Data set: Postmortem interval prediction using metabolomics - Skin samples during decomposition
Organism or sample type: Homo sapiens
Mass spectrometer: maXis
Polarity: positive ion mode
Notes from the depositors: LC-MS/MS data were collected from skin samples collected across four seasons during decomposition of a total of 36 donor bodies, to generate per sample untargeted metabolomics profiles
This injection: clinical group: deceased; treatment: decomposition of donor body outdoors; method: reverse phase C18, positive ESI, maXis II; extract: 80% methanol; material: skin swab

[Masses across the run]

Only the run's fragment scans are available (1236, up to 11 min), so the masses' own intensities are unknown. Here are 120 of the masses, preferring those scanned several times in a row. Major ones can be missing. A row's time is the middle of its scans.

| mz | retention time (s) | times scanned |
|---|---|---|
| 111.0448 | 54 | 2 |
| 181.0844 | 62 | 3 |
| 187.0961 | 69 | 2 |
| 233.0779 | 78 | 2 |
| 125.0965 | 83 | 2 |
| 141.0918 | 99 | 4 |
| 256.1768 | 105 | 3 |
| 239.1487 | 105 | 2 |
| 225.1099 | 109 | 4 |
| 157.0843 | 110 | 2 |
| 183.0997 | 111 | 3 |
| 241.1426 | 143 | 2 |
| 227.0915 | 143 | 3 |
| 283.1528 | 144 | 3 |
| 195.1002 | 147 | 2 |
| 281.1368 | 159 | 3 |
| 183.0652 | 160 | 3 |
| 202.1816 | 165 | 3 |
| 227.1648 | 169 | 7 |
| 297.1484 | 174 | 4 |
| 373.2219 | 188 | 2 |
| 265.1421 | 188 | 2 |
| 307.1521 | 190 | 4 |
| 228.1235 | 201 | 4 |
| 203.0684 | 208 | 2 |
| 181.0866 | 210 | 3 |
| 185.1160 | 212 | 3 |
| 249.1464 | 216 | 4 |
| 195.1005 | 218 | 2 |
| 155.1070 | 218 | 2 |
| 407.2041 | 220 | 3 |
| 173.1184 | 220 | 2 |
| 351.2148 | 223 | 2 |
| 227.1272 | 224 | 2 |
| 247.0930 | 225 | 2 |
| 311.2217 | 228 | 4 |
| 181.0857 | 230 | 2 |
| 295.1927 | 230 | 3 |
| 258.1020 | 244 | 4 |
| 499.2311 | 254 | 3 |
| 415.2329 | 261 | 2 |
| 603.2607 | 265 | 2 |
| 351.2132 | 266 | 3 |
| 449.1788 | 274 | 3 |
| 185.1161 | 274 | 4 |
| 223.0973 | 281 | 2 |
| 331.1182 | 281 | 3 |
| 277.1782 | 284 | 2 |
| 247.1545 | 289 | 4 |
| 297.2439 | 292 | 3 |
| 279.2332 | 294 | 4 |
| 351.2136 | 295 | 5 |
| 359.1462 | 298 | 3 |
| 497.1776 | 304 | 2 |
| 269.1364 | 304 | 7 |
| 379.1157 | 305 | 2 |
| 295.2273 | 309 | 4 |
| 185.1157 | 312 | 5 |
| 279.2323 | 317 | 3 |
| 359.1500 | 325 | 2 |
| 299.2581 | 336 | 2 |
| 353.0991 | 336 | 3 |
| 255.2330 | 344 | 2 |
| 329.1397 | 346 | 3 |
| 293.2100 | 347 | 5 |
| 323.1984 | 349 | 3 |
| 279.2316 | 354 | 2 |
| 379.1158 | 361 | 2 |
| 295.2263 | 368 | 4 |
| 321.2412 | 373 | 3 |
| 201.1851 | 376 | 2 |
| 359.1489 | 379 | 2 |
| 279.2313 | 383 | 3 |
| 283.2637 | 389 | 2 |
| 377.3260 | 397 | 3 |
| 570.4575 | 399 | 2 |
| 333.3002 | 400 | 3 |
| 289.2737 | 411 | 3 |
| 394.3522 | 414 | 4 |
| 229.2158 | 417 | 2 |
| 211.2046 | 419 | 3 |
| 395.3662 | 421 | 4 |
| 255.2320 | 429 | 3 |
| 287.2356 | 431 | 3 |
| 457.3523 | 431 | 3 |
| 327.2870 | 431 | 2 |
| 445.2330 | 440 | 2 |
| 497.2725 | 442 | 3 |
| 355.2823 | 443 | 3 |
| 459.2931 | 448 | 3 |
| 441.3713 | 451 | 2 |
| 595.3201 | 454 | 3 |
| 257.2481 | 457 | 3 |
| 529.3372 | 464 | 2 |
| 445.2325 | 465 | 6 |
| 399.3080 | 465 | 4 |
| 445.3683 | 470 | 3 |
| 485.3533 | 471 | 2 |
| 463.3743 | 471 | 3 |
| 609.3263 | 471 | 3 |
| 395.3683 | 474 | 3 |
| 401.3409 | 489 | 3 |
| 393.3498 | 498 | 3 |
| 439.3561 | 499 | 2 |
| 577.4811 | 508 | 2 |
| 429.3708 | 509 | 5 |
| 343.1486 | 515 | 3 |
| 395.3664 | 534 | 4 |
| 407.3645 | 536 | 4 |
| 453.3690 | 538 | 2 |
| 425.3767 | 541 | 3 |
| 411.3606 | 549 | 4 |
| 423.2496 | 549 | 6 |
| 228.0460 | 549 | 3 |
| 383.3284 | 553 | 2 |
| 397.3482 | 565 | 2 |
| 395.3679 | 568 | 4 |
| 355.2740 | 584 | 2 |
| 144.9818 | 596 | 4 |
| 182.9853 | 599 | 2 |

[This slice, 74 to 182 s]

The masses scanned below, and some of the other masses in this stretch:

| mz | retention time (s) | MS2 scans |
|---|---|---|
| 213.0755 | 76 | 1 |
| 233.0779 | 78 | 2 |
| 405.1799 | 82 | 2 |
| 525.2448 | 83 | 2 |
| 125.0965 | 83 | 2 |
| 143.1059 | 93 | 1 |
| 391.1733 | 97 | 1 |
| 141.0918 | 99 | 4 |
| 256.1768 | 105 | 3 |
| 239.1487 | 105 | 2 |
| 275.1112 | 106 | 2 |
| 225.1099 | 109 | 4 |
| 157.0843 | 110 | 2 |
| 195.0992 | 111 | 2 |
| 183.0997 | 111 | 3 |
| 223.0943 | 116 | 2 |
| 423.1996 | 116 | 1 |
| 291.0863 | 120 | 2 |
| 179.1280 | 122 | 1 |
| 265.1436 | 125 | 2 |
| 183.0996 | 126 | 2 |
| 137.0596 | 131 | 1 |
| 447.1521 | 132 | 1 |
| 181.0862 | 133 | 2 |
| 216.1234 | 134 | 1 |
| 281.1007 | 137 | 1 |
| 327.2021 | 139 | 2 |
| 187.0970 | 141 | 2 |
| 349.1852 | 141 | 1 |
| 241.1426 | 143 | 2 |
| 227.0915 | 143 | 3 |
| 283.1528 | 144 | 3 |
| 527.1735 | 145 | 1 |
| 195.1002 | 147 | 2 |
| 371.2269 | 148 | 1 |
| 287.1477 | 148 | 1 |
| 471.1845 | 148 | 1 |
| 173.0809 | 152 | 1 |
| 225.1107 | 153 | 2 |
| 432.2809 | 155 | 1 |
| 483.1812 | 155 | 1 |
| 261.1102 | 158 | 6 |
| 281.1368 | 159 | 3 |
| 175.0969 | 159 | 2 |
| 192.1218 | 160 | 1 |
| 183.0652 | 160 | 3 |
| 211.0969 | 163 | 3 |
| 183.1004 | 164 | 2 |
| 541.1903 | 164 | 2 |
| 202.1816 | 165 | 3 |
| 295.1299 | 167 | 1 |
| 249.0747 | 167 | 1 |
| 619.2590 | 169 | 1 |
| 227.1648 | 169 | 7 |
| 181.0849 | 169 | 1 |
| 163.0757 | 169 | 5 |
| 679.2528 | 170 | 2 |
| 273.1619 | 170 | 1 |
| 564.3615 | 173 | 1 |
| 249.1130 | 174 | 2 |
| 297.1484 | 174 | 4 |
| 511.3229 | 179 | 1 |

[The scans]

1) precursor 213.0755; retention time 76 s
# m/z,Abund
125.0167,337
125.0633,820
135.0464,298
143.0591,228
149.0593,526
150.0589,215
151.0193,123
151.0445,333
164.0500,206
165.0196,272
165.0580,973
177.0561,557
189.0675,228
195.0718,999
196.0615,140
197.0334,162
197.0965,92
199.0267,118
Precursor loses 2 H2O to 177.0561, CH2O2 + H2O to 149.0593. No confident formula. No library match.

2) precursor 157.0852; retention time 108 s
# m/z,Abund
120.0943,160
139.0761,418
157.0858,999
Best ion formula, uncertain: C8H13O3+. A better scan would help confirm this.
Peak assignments: m/z 157.0858 C8H13O3+ (precursor); m/z 139.0761 C8H11O2+ loss of H2O

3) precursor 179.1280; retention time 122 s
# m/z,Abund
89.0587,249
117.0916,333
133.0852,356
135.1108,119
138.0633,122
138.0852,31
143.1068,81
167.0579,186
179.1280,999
[M+H]+ of C8H18O4; best candidate, uncertain: 2-(2-(2-ethoxyethoxy)ethoxy)ethanol, COCCOCCOCCOC. Class: Organooxygen compounds.
Ranked candidates for C8H18O4 [M+H]+: 2-(2-(2-ethoxyethoxy)ethoxy)ethanol, COCCOCCOCCOC, p=0.69; not listed, p=0.31
Peak assignments: m/z 179.1280 C8H19O4+ (precursor); m/z 143.1068 C8H15O2+ loss of 2 H2O; m/z 133.0852 C6H13O3+ loss of C2H6O; m/z 117.0916 C6H13O2+ loss of C2H6O2; m/z 89.0587 C4H9O2+ loss of C4H10O2

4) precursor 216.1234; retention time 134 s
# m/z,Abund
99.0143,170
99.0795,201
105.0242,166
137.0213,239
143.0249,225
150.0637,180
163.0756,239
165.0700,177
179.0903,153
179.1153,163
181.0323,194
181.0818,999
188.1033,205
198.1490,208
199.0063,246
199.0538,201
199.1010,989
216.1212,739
Ion formula C10H18NO4+; adduct and structure open. A better scan would help confirm this. Some main peaks are unassigned, so the spectrum may be mixed.

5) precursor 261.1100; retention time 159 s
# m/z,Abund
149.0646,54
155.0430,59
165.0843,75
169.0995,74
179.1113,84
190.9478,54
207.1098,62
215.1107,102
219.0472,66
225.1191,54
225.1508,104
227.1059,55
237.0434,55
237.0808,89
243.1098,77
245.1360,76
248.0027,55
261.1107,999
Best ion formula, uncertain: C13H18NaO4+. Another ion of the same compound would help confirm this.

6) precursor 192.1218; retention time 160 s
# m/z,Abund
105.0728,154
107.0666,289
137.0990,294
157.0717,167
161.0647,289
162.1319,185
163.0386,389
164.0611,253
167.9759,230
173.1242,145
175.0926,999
Best ion formula, uncertain: C8H18NO4+. Another ion of the same compound would help confirm this. Some main peaks are unassigned, so the spectrum may be mixed.

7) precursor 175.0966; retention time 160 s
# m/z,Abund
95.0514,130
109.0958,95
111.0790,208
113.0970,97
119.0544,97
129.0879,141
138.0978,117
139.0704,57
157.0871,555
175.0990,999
Precursor loses H2O to 157.0871. Ranked ion formulas (unconfirmed): C8H15O4+ 0.91. Top candidate: [M+H]+ of C8H14O4. Assuming C8H15O4+: fragments: 157.0871 C8H13O3+, 113.0970 C7H13O+, 111.0790 C7H11O+. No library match.

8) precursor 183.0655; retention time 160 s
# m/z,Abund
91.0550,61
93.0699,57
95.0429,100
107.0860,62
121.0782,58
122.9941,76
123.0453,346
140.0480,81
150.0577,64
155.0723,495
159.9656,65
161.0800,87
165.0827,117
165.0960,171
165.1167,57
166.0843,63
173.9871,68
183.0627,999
Precursor loses CO to 155.0723, C2H4O2 to 123.0453. Low-mass fragments fit 107.0860 C8H11+. No confident formula. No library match.

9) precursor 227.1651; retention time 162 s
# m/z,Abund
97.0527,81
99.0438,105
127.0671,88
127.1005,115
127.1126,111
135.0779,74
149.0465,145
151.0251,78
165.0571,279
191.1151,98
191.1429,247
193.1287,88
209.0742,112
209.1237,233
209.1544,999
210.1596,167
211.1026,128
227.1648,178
Best ion formula, uncertain: C13H23O3+.
Peak assignments: m/z 227.1648 C13H23O3+ (precursor); m/z 209.1544 C13H21O2+ loss of H2O; m/z 191.1429 C13H19O+ loss of 2 H2O; m/z 127.1126 C8H15O+; m/z 99.0438 C5H7O2+

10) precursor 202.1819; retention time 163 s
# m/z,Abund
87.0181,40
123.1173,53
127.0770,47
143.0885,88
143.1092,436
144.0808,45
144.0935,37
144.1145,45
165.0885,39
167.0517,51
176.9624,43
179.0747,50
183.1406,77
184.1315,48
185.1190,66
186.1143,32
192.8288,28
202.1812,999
Ion formula C11H24NO2+; adduct and structure open. A better scan would help confirm this.

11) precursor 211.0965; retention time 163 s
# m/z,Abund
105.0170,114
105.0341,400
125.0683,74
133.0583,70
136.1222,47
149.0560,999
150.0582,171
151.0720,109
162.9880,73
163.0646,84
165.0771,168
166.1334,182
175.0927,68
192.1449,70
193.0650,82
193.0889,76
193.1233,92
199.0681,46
Best ion formula, uncertain: C11H15O4+. Some main peaks are unassigned, so the spectrum may be mixed.

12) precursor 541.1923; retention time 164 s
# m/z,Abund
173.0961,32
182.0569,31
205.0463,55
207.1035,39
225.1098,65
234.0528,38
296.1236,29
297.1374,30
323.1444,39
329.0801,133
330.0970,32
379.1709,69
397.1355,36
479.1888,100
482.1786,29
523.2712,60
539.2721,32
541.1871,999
Best ion formula, uncertain: C23H34NaO13+. This spectrum alone may not be enough to confirm it.
Ranked candidates for C23H34O13 [M+Na]+: COc1cc(CCCO)cc(OC)c1OC1OC(COC(=O)CC(C)(O)CC(=O)O)C(O)C(O)C1O (in silico), p=0.12; not listed, p=0.88
Peak assignments: m/z 541.1871 C23H34NaO13+ (precursor); m/z 479.1888 C22H32NaO10+ loss of CH2O3; m/z 379.1709 C18H28NaO7+; m/z 323.1444 C15H24NaO6+; m/z 207.1035 C12H15O3+; m/z 205.0463 C9H10NaO4+; m/z 173.0961 C12H13O+

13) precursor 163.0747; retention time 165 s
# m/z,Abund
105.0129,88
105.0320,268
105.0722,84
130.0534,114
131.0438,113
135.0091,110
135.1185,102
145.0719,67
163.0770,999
Ion C10H11O2+, likely [M+H]+ of C10H10O2; structure open.

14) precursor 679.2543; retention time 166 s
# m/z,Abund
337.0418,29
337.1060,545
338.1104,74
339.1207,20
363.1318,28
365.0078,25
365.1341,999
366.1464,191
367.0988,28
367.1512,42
Ranked ion formulas (unconfirmed): C33H43O15+ 0.36; C31H44NaO15+ 0.09. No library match.

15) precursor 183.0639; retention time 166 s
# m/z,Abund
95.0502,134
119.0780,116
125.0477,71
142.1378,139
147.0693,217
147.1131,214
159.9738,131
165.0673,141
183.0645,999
Ion formula C9H11O4+; adduct and structure open. A better scan would help confirm this.

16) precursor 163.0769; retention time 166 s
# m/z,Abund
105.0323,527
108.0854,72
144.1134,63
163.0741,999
Best ion formula, uncertain: C10H11O2+. A better scan would help confirm this.
Ranked candidates: Allyl benzoate, C=CCOC(=O)c1ccccc1 as [M+H]+, p=0.27; Benzoylacetone, CC(=O)CC(=O)c1ccccc1 as [M+H]+, p=0.08; 3-hydroxypropyl benzoate, O=C(OCCCO)c1ccccc1 as [M+H-H2O]+, p=0.04; not listed, p=0.61
Peak assignments: m/z 163.0741 C10H11O2+ (precursor); m/z 105.0323 C7H5O+ loss of C3H6O

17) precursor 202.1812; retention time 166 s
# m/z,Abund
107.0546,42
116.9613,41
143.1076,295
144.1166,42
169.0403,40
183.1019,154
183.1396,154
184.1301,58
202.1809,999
Ion formula C11H24NO2+; adduct and structure open. A better scan would help confirm this.

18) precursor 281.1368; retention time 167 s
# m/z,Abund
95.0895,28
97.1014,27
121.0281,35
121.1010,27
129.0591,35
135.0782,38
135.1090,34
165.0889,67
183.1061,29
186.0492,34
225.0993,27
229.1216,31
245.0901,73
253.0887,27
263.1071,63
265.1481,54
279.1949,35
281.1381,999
Precursor loses C6H10O4 to 135.0782. Low-mass fragments fit 97.1014 C7H13+. No confident formula. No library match.

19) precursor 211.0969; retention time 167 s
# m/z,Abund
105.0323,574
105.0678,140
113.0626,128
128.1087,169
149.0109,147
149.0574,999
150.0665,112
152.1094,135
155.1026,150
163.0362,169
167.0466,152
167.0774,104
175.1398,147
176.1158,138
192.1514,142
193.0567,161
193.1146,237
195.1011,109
Ion formula C11H15O4+; adduct and structure open. A better scan would help confirm this. Some main peaks are unassigned, so the spectrum may be mixed.

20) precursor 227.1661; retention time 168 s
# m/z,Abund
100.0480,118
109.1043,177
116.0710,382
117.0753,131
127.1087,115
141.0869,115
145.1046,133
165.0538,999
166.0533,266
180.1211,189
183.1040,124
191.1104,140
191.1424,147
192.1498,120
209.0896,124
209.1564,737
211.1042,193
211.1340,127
Ion formula C13H23O3+; adduct and structure open. A better scan would help confirm this.

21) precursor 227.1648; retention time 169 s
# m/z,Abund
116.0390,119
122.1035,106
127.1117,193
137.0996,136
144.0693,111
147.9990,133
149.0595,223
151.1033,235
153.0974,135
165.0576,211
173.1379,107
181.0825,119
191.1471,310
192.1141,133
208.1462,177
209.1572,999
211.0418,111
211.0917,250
Best ion formula, uncertain: C13H23O3+. A better scan would help confirm this.

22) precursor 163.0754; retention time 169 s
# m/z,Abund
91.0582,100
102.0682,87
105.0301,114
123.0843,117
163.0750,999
Best ion formula, uncertain: C10H11O2+.

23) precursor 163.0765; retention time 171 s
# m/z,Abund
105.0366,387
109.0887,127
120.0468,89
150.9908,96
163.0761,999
Ion formula C10H11O2+; adduct and structure open. A better scan would help confirm this.

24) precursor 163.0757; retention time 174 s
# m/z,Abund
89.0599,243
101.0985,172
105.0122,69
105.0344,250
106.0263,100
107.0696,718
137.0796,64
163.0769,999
Best ion formula, uncertain: C10H11O2+.

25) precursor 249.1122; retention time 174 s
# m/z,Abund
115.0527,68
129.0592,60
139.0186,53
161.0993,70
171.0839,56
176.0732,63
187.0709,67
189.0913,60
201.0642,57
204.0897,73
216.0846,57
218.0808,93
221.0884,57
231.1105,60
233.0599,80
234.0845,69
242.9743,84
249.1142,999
Ion formula C14H17O4+; adduct and structure open. A better scan would help confirm this.

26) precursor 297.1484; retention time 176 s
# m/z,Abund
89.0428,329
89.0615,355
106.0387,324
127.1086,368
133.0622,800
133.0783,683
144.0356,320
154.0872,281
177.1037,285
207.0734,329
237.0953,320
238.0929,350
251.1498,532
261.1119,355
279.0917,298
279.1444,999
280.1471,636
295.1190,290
Best ion formula, uncertain: C19H21O3+. A better scan would help confirm this. Some main peaks are unassigned, so the spectrum may be mixed.

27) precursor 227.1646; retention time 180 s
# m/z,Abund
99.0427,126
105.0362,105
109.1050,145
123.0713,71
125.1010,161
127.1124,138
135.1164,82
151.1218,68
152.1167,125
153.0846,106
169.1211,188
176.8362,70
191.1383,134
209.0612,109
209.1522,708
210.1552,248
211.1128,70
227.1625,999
Best ion formula, uncertain: C13H23O3+.
Peak assignments: m/z 227.1625 C13H23O3+ (precursor); m/z 209.1522 C13H21O2+ loss of H2O; m/z 169.1211 C10H17O2+ loss of C3H6O; m/z 135.1164 C10H15+ loss of C3H8O3; m/z 127.1124 C8H15O+; m/z 99.0427 C5H7O2+

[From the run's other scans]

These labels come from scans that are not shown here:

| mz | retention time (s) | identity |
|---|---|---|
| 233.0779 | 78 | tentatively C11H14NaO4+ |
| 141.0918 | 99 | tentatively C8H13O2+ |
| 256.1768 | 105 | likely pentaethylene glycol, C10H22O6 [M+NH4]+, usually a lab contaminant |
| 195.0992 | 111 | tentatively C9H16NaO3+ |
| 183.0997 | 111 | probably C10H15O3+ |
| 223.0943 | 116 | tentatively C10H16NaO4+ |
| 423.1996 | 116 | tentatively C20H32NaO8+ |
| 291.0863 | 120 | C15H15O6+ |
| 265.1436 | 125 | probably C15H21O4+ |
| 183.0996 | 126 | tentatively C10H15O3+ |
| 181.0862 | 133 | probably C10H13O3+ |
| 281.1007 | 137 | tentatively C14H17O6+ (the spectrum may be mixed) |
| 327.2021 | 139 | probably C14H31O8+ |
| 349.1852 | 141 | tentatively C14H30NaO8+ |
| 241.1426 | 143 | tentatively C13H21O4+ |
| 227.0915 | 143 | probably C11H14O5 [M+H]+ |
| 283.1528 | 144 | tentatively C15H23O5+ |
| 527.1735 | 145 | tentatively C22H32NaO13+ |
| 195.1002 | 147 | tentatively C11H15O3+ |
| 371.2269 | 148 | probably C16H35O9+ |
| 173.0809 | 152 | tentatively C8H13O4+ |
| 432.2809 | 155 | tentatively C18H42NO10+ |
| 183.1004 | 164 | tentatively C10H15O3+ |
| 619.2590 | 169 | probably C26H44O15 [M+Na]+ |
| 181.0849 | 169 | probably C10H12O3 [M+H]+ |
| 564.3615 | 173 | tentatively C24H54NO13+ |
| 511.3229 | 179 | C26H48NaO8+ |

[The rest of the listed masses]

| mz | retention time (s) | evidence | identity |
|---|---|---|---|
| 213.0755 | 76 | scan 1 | unassigned |
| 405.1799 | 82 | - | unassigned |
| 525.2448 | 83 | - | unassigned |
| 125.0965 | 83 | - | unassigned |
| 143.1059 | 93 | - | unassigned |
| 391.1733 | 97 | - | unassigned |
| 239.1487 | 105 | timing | probably [M+H]+ of the molecule that gives 256.1768 (likely pentaethylene glycol), usually a lab contaminant |
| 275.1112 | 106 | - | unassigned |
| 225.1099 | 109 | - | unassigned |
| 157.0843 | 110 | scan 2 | tentatively C8H13O3+ |
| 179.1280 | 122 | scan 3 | tentatively 2-(2-(2-ethoxyethoxy)ethoxy)ethanol, C8H18O4 [M+H]+, usually a lab contaminant |
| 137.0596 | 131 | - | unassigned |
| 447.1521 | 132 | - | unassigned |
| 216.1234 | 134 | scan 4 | probably C10H18NO4+ (the spectrum may be mixed) |
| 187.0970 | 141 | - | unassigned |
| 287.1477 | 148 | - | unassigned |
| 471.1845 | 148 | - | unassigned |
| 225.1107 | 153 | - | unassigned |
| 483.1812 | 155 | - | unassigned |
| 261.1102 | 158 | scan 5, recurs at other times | tentatively C13H18NaO4+ (perhaps background, or a peak's tail) |
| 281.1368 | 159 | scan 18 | unassigned |
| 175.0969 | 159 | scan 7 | unassigned |
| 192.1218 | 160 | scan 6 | tentatively C8H18NO4+ (the spectrum may be mixed) |
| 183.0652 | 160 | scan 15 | probably C9H11O4+ |
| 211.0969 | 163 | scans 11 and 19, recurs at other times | tentatively C11H15O4+ (the spectrum may be mixed) (perhaps background, or a peak's tail) |
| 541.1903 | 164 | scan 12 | tentatively C23H34NaO13+ |
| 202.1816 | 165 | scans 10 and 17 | probably C11H24NO2+ |
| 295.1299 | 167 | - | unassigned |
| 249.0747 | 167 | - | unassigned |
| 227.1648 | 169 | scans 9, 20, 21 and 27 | tentatively C13H23O3+ |
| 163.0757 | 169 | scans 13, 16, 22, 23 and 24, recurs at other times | probably C10H10O2 [M+H]+ (perhaps background, or a peak's tail) |
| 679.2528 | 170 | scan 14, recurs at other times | unassigned (perhaps background, or a peak's tail) |
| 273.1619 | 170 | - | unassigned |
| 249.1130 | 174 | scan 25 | probably C14H17O4+ |
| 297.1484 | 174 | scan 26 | tentatively C19H21O3+ (the spectrum may be mixed) |

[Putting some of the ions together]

- At 105 s, 2 masses probably come from one molecule, likely pentaethylene glycol (C10H22O6), usually a lab contaminant: 256.1768 [M+NH4]+ and 239.1487 [M+H]+.